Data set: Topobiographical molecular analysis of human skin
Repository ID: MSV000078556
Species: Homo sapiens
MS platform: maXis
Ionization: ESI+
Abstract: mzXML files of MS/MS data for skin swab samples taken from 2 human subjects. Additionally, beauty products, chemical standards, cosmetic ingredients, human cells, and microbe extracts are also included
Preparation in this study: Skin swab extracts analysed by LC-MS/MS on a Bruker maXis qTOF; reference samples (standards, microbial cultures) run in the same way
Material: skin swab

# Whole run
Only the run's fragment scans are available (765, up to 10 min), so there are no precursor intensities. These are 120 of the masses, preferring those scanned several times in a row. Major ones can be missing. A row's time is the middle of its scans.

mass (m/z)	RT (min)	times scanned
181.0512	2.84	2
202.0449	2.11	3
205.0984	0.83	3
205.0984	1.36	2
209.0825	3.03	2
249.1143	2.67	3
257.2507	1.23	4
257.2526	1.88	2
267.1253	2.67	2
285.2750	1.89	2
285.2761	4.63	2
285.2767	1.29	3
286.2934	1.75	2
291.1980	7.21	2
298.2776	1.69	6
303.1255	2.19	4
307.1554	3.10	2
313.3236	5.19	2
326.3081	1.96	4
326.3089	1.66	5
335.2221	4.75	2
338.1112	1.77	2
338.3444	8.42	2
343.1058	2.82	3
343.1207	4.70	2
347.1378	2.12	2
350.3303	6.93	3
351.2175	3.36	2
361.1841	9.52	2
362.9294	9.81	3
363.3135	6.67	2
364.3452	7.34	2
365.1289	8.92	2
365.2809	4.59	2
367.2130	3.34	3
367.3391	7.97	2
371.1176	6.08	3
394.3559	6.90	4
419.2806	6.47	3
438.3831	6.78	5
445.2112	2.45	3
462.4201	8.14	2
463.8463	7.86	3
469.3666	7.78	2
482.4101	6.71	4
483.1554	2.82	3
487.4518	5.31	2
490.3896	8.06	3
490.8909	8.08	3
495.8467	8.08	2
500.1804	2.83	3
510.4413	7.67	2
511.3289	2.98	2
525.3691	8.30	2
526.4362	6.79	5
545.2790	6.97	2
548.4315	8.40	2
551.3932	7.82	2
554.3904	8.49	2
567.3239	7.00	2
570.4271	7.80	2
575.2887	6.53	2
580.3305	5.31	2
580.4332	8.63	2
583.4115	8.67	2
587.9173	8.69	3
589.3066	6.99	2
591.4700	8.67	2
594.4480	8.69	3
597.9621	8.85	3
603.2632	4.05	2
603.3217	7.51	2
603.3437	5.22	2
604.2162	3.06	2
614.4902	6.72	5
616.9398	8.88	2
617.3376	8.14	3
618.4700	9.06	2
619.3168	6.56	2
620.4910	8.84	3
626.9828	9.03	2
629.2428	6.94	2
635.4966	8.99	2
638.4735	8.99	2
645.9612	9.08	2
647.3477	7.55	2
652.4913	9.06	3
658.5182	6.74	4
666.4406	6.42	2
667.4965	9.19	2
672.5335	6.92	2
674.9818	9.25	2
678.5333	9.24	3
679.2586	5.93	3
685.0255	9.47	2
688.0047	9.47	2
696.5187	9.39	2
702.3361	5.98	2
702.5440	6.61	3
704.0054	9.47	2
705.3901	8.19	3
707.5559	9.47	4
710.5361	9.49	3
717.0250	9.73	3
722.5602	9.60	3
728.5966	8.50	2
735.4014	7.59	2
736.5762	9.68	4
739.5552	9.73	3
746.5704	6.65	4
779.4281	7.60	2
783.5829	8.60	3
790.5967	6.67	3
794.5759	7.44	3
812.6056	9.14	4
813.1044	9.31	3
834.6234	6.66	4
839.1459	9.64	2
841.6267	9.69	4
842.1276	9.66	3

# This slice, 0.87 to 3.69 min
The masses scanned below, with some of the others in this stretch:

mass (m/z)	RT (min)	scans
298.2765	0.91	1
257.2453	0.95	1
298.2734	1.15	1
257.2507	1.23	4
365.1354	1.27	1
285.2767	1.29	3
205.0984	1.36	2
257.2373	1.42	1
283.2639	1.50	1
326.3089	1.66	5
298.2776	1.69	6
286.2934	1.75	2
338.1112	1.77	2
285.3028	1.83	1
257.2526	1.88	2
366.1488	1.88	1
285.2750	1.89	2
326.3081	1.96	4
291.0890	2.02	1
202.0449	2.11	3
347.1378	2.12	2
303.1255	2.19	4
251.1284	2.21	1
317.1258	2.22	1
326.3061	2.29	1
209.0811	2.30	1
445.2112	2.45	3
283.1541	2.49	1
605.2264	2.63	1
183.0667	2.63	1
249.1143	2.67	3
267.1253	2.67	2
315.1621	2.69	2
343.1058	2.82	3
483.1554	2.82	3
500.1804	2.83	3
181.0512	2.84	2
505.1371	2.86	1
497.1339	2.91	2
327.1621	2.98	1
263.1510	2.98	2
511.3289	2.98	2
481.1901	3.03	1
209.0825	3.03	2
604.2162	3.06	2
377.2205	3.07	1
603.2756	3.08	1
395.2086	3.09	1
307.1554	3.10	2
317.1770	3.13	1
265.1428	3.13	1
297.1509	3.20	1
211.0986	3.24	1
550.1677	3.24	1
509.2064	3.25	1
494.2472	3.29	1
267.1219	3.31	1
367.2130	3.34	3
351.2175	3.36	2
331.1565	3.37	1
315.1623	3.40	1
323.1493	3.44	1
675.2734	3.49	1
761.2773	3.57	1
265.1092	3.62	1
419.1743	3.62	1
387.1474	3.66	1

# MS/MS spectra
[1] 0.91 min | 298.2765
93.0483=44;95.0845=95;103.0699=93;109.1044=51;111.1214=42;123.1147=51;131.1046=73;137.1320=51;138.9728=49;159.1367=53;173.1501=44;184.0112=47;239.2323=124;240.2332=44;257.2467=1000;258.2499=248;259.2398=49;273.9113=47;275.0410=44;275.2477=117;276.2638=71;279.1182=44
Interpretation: Best ion formula, uncertain: C18H36NO2+. Estimated probability 0.67.
Peak assignments:
m/z 257.2467 C16H33O2+ loss of C2H3N
m/z 159.1367 C9H19O2+ loss of C9H17N
m/z 137.1320 C10H17+ loss of C8H19NO2
m/z 131.1046 C7H15O2+ loss of C11H21N
m/z 123.1147 C9H15+ loss of C9H21NO2
m/z 95.0845 C7H11+

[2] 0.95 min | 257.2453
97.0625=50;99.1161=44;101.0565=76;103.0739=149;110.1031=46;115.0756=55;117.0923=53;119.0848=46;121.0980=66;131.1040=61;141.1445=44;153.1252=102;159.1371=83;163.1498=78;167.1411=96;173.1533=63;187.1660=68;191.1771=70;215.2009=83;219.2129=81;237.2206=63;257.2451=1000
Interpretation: Best ion formula, uncertain: C16H33O2+.

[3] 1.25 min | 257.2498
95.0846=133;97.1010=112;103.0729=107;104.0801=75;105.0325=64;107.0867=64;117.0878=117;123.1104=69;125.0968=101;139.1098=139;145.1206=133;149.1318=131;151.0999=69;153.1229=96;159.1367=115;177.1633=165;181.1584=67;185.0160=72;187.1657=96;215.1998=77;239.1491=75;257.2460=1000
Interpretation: Best ion formula, uncertain: C16H33O2+. This scan alone may not settle the call.

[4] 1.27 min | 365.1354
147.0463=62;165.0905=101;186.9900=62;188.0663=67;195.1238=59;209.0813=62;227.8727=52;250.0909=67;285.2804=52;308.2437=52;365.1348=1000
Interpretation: Best ion formula, uncertain: C20H22NaO5+. Another ion of the same compound would help confirm this.

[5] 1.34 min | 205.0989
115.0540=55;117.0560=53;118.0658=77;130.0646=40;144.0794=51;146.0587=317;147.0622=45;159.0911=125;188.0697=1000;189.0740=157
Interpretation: [M+H]+ of C11H12N2O2, probably Tryptophan, NC(Cc1c[nH]c2ccccc12)C(=O)O. Estimated probability 0.82.
Structure candidates for C11H12N2O2 [M+H]+, most likely first:
Tryptophan, NC(Cc1c[nH]c2ccccc12)C(=O)O 0.82
none of these 0.18
Peak assignments:
m/z 188.0697 C11H10NO2+ loss of NH3
m/z 159.0911 C10H11N2+ tryptophan immonium
m/z 146.0587 C9H8NO+ loss of C2H5NO
m/z 144.0794 C10H10N+ loss of CH3NO2
m/z 130.0646 C9H8N+ indolylmethyl (quinolinium)
m/z 118.0658 C8H8N+ from *c1c[nH]c2ccccc12
m/z 115.0540 C9H7+ loss of C2H6N2O2

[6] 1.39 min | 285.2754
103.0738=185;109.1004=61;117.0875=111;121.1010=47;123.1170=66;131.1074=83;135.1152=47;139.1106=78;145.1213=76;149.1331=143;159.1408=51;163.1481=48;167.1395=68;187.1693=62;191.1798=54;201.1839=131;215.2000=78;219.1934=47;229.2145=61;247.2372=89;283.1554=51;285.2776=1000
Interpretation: C18H37O2+; most likely C18H36O2 as [M+H]+. No structure assigned. This scan alone may not settle the call. Estimated probability 0.74.
Peak assignments:
m/z 285.2776 C18H37O2+ (precursor)
m/z 229.2145 C14H29O2+ loss of C4H8
m/z 215.2000 C13H27O2+ loss of C5H10
m/z 201.1839 C12H25O2+ loss of C6H12
m/z 187.1693 C11H23O2+ loss of C7H14
m/z 149.1331 C11H17+
m/z 145.1213 C8H17O2+ loss of C10H20
m/z 139.1106 C9H15O+
m/z 135.1152 C10H15+
m/z 131.1074 C7H15O2+ loss of C11H22
m/z 123.1170 C9H15+
m/z 121.1010 C9H13+
m/z 109.1004 C8H13+
m/z 103.0738 C5H11O2+ loss of C13H26

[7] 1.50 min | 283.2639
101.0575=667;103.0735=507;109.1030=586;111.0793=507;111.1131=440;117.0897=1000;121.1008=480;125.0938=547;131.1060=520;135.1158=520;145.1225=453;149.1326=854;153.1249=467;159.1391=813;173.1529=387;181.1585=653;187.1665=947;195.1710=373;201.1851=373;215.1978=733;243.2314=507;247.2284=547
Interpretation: Best ion formula, uncertain: C18H35O2+. Estimated probability 0.65.
Peak assignments:
m/z 243.2314 C15H31O2+ loss of C3H4
m/z 215.1978 C13H27O2+ loss of C5H8
m/z 201.1851 C12H25O2+ loss of C6H10
m/z 195.1710 C13H23O+ loss of C5H12O
m/z 187.1665 C11H23O2+ loss of C7H12
m/z 181.1585 C12H21O+ loss of C6H14O
m/z 173.1529 C10H21O2+ loss of C8H14
m/z 153.1249 C10H17O+ loss of C8H18O
m/z 149.1326 C11H17+
m/z 145.1225 C8H17O2+ loss of C10H18
m/z 135.1158 C10H15+
m/z 131.1060 C7H15O2+ loss of C11H20
m/z 125.0938 C8H13O+ loss of C10H22O
m/z 121.1008 C9H13+
m/z 117.0897 C6H13O2+ loss of C12H22
m/z 111.0793 C7H11O+ loss of C11H24O
m/z 103.0735 C5H11O2+ loss of C13H24
m/z 101.0575 C5H9O2+ loss of C13H26

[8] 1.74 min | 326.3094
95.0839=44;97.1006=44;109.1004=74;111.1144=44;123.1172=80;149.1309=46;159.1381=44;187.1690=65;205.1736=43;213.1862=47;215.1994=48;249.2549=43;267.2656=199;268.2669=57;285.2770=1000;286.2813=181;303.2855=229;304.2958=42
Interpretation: Best ion formula, uncertain: C20H40NO2+. Estimated probability 0.69.
Peak assignments:
m/z 285.2770 C18H37O2+ loss of C2H3N
m/z 267.2656 C18H35O+ loss of C2H5NO
m/z 249.2549 C18H33+ loss of C2H7NO2
m/z 215.1994 C13H27O2+ loss of C7H13N
m/z 213.1862 C13H25O2+ loss of C7H15N
m/z 187.1690 C11H23O2+ loss of C9H17N
m/z 159.1381 C9H19O2+ loss of C11H21N
m/z 149.1309 C11H17+
m/z 123.1172 C9H15+
m/z 111.1144 C8H15+
m/z 109.1004 C8H13+
m/z 97.1006 C7H13+
m/z 95.0839 C7H11+

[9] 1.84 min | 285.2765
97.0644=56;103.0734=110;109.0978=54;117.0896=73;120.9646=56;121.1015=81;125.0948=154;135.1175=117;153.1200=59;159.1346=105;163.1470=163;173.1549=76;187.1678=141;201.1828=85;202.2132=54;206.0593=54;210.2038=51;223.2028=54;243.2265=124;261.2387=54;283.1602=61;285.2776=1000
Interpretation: Best ion formula, uncertain: C18H37O2+.

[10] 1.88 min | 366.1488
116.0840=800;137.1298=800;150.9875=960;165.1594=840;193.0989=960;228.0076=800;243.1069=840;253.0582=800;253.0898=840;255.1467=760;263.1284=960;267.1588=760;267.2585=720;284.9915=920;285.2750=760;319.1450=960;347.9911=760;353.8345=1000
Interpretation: Best ion formula, uncertain: C16H25NNaO7+. Another ion of the same compound would help confirm this. Estimated probability 0.61.
Peak assignments:
m/z 267.1588 C15H23O4+ loss of CH2NNaO3
m/z 263.1284 C15H19O4+
m/z 228.0076 C6H7NNaO7+ loss of C10H18

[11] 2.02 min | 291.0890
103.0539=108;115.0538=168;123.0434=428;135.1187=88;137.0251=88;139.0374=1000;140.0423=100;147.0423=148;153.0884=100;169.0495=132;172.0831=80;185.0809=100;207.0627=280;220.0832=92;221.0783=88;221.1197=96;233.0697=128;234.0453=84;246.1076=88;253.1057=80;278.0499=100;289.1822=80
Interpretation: Tentatively epicatechin, Oc1cc(O)c2c(c1)OC(c1ccc(O)c(O)c1)C(O)C2 or a related isomer (C15H14O6, [M+H]+). Estimated probability 0.56.
Structure candidates for C15H14O6 [M+H]+, most likely first:
epicatechin, Oc1cc(O)c2c(c1)OC(c1ccc(O)c(O)c1)C(O)C2 0.36
3`,4,4`,5,7-Pentahydroxyflavan, Oc1cc(O)c2c(c1)OC(c1ccc(O)c(O)c1)CC2O 0.04
none of these 0.60
Peak assignments:
m/z 221.0783 C12H13O4+ loss of C3H2O2
m/z 207.0627 C11H11O4+ loss of C4H4O2
m/z 169.0495 C8H9O4+ loss of C7H6O2
m/z 147.0423 C9H7O2+ loss of C6H8O4
m/z 139.0374 C7H7O3+ loss of C8H8O3
m/z 123.0434 C7H7O2+ loss of C8H8O4
m/z 115.0538 C9H7+ loss of C6H8O6
m/z 103.0539 C8H7+ loss of C7H8O6

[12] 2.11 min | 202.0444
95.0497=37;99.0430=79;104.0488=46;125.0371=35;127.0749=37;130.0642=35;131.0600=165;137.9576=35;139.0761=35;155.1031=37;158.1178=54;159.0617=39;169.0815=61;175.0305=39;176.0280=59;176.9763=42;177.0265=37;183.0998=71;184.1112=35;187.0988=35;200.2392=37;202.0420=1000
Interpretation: [M+H]+ of C10H7N3S; best candidate, uncertain: Thiabendazole, c1ccc2[nH]c(-c3cscn3)nc2c1.

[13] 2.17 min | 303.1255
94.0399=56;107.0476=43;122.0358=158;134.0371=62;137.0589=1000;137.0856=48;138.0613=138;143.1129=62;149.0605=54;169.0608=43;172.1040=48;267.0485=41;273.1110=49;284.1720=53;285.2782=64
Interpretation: Best ion formula, uncertain: C17H19O5+. Estimated probability 0.62.
Peak assignments:
m/z 273.1110 C16H17O4+ loss of CH2O
m/z 149.0605 C9H9O2+ loss of C8H10O3
m/z 137.0589 C8H9O2+ loss of C9H10O3
m/z 107.0476 C7H7O+ loss of C10H12O4

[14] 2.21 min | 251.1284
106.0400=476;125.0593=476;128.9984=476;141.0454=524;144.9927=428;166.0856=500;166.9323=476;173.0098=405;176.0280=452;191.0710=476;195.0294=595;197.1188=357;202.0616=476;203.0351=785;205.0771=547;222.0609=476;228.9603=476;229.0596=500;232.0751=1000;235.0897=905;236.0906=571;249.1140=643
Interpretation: Best ion formula, uncertain: C14H19O4+. Possibly formed in the source.

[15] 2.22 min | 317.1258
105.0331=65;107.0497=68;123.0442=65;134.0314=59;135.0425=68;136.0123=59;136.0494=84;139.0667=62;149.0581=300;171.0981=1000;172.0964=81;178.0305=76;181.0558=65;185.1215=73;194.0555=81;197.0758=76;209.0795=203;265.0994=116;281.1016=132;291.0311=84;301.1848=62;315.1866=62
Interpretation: Best ion formula, uncertain: C14H21O8+. This scan alone may not settle the call. Much of the strong signal is not assigned to this ion.

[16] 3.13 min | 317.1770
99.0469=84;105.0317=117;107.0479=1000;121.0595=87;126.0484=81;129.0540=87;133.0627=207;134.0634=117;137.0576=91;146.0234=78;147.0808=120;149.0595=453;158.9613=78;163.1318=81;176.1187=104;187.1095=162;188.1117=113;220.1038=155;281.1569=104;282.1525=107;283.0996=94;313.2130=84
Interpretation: Best ion formula, uncertain: C19H25O4+. Estimated probability 0.79.
Peak assignments:
m/z 187.1095 C13H15O+ loss of C6H10O3
m/z 163.1318 C8H19O3+ loss of C11H6O
m/z 149.0595 C9H9O2+ loss of C10H16O2
m/z 147.0808 C10H11O+ loss of C9H14O3
m/z 137.0576 C8H9O2+ loss of C11H16O2
m/z 133.0627 C9H9O+ loss of C10H16O3
m/z 129.0540 C6H9O3+ loss of C13H16O
m/z 107.0479 C7H7O+
m/z 105.0317 C7H5O+

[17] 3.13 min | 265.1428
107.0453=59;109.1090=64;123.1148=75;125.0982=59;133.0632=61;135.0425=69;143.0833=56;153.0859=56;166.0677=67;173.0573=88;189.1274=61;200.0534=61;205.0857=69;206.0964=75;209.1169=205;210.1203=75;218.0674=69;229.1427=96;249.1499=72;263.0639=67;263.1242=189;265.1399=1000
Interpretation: Best ion formula, uncertain: C15H21O4+.

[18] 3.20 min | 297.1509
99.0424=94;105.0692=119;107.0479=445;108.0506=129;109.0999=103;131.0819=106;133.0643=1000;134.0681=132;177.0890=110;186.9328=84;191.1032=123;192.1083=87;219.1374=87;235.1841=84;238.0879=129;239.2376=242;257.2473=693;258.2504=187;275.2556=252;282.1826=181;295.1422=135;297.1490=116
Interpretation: Best ion formula, uncertain: C19H21O3+. This scan alone may not settle the call. Much of the strong signal is not assigned to this ion.

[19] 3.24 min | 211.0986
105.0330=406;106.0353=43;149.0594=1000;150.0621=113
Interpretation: [M+H]+ of C11H14O4; best candidate, uncertain: 2-(2-Hydroxyethoxy)ethyl benzoate, O=C(OCCOCCO)c1ccccc1. Estimated probability 0.57.
Structure candidates for C11H14O4 [M+H]+, most likely first:
2-(2-Hydroxyethoxy)ethyl benzoate, O=C(OCCOCCO)c1ccccc1 0.57
2-(1-hydroxyethoxy)ethyl benzoate, CC(O)OCCOC(=O)c1ccccc1 0.04
none of these 0.39
Peak assignments:
m/z 149.0594 C9H9O2+ loss of C2H6O2
m/z 105.0330 C7H5O+ loss of C4H10O3

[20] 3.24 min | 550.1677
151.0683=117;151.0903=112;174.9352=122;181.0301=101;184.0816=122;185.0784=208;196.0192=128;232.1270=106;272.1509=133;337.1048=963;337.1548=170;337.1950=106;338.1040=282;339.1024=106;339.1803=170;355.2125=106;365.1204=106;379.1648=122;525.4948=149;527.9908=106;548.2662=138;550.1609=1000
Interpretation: [M+Na]+ of C27H29NO10; best candidate, uncertain: Pirozadil, COc1cc(C(=O)OCc2cccc(COC(=O)c3cc(OC)c(OC)c(OC)c3)n2)cc(OC)c1OC. This scan alone may not settle the call. Estimated probability 0.53.
Structure candidates for C27H29NO10 [M+Na]+, most likely first:
Pirozadil, COc1cc(C(=O)OCc2cccc(COC(=O)c3cc(OC)c(OC)c(OC)c3)n2)cc(OC)c1OC 0.53
none of these 0.47
Peak assignments:
m/z 550.1609 C27H29NNaO10+ (precursor)
m/z 379.1648 C25H24NaO2+ loss of C2H5NO8
m/z 232.1270 C12H19NNaO2+
m/z 196.0192 C6H7NNaO5+
m/z 184.0816 C5H14NO6+

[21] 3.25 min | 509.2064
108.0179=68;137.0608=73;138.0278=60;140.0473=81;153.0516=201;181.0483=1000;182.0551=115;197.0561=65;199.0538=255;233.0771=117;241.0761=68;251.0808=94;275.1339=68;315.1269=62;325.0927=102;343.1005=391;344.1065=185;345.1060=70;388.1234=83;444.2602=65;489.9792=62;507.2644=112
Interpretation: C25H33O11+; most likely C25H32O11 as [M+H]+. No structure assigned. This scan alone may not settle the call. Estimated probability 0.78.
Peak assignments:
m/z 343.1005 C15H19O9+ loss of C10H14O2
m/z 325.0927 C15H17O8+ loss of C10H16O3
m/z 315.1269 C11H23O10+ loss of C14H10O
m/z 233.0771 C13H13O4+
m/z 181.0483 C9H9O4+
m/z 137.0608 C8H9O2+

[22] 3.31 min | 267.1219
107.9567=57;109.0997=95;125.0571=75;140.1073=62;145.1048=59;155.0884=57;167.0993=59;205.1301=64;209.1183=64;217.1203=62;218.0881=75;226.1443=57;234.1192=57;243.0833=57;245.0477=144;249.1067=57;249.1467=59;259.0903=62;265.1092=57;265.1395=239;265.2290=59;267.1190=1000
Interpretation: Best ion formula, uncertain: C14H19O5+. This scan alone may not settle the call.

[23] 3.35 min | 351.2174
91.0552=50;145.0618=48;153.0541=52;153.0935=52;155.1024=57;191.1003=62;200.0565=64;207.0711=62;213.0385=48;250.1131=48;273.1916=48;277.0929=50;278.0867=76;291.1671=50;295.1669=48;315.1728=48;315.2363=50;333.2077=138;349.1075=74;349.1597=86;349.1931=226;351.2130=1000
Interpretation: Best ion formula, uncertain: C20H31O5+. This scan alone may not settle the call.

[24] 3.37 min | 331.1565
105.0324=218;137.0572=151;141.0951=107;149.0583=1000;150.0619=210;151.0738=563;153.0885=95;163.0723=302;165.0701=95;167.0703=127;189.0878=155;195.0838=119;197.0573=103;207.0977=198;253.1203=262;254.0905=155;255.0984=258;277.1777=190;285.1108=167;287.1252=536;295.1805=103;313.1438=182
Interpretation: Best ion formula, uncertain: C19H23O5+. Estimated probability 0.56.
Structure candidates for C19H22O5 [M+H]+, most likely first:
Tetrahydrosappanone A Trimethyl Ether, COc1ccc2c(c1)OCC(Cc1ccc(OC)c(OC)c1)C2O 0.07
COc1ccc(C=Cc2cc(OC)c(OC)c(OC)c2)cc1OC 0.06
COc1cc(OC)c(OC)cc1C=Cc1ccc(OC)c(OC)c1 0.06
none of these 0.81
Peak assignments:
m/z 313.1438 C19H21O4+ loss of H2O
m/z 287.1252 C17H19O4+ loss of C2H4O
m/z 285.1108 C17H17O4+ loss of C2H6O
m/z 255.0984 C16H15O3+ loss of C3H8O2
m/z 253.1203 C17H17O2+ loss of C2H6O3
m/z 197.0573 C13H9O2+ loss of C6H14O3
m/z 189.0878 C12H13O2+ loss of C7H10O3
m/z 167.0703 C9H11O3+ loss of C10H12O2
m/z 165.0701 C13H9+ loss of C6H14O5
m/z 153.0885 C9H13O2+ loss of C10H10O3
m/z 151.0738 C9H11O2+ loss of C10H12O3
m/z 149.0583 C9H9O2+ loss of C10H14O3
m/z 137.0572 C8H9O2+ loss of C11H14O3
m/z 105.0324 C7H5O+

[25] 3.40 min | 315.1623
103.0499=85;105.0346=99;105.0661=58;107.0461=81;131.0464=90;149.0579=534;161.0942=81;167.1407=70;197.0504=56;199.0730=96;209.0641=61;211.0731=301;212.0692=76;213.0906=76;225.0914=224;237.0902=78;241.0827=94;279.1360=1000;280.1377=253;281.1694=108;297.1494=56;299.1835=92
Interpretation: Likely metal adduct ion. Estimated probability 0.55.

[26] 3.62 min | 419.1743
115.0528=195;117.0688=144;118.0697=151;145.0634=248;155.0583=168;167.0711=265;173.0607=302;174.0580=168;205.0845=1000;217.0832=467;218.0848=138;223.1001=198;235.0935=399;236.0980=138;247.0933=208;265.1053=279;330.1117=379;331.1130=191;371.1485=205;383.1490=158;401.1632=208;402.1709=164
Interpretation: Likely metal adduct ion. Estimated probability 0.55.

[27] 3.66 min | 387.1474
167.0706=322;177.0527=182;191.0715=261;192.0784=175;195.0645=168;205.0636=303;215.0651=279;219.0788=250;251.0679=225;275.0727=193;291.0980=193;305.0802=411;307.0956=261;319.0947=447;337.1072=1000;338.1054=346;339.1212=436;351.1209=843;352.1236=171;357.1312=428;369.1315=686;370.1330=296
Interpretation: Best ion formula, uncertain: C21H23O7+. This scan alone may not settle the call. Estimated probability 0.68.
Peak assignments:
m/z 369.1315 C21H21O6+ loss of H2O
m/z 357.1312 C20H21O6+ loss of CH2O
m/z 351.1209 C21H19O5+ loss of 2 H2O
m/z 339.1212 C20H19O5+ loss of CH4O2
m/z 337.1072 C20H17O5+
m/z 319.0947 C20H15O4+
m/z 307.0956 C19H15O4+
m/z 305.0802 C19H13O4+
m/z 291.0980 C19H15O3+
m/z 251.0679 C16H11O3+ loss of C5H12O4
m/z 219.0788 C16H11O+ loss of C5H12O6
m/z 205.0636 C15H9O+ loss of C6H14O6
m/z 195.0645 C10H11O4+ loss of C11H12O3
m/z 177.0527 C10H9O3+
m/z 167.0706 C9H11O3+

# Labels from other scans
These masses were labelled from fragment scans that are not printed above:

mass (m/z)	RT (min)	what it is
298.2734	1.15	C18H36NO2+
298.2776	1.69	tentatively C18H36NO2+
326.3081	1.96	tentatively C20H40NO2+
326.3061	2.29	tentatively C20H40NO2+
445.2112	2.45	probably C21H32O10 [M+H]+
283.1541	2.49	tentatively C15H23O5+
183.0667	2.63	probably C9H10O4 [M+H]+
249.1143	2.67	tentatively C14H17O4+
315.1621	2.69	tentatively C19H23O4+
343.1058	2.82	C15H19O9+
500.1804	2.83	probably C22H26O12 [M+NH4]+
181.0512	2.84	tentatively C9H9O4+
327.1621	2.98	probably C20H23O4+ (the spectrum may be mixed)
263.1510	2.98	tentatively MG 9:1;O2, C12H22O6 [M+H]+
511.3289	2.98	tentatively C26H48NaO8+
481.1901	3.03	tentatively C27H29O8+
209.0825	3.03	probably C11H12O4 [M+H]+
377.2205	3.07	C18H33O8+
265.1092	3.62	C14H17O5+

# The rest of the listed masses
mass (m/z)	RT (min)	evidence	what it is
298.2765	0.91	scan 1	tentatively C18H36NO2+
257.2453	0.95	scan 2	tentatively C16H33O2+
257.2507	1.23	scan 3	tentatively C16H33O2+
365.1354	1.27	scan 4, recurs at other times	tentatively C20H22NaO5+ (perhaps background, or a peak's tail)
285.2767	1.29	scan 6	probably C18H36O2 [M+H]+
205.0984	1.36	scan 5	likely Tryptophan, C11H12N2O2 [M+H]+
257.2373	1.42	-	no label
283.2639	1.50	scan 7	tentatively C18H35O2+
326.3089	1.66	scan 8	tentatively C20H40NO2+
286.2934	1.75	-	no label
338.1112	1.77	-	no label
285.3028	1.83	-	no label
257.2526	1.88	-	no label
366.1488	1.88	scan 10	tentatively C16H25NNaO7+
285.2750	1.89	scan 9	tentatively C18H37O2+
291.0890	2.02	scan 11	tentatively epicatechin or an isomer, C15H14O6 [M+H]+
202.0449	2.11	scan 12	tentatively Thiabendazole, C10H7N3S [M+H]+
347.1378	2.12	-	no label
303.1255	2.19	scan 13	tentatively C17H19O5+
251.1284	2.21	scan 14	tentatively C14H19O4+
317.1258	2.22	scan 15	tentatively C14H21O8+ (the spectrum may be mixed)
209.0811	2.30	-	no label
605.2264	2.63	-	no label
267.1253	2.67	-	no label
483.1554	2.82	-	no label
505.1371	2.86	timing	probably [M+Na]+ of the molecule that gives 500.1804 (C22H26O12)
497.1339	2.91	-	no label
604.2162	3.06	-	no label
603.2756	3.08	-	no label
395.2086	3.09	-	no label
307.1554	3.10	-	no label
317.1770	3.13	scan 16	tentatively C19H25O4+
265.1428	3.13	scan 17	tentatively C15H21O4+
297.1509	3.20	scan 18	tentatively C19H21O3+ (the spectrum may be mixed)
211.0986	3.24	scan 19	tentatively 2-(2-Hydroxyethoxy)ethyl benzoate, C11H14O4 [M+H]+, usually a lab contaminant
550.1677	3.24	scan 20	tentatively Pirozadil, C27H29NO10 [M+Na]+
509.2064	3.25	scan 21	probably C25H32O11 [M+H]+
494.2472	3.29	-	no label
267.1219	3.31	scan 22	tentatively C14H19O5+
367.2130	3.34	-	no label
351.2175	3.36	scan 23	tentatively C20H31O5+
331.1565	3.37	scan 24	tentatively C19H23O5+
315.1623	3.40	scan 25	probably a metal adduct ion
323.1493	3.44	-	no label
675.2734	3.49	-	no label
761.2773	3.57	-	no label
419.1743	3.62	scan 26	probably a metal adduct ion
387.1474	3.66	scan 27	tentatively C21H23O7+

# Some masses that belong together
- At 2.83 min, 2 masses probably come from one molecule, C22H26O12: 500.1804 [M+NH4]+ and 505.1371 [M+Na]+.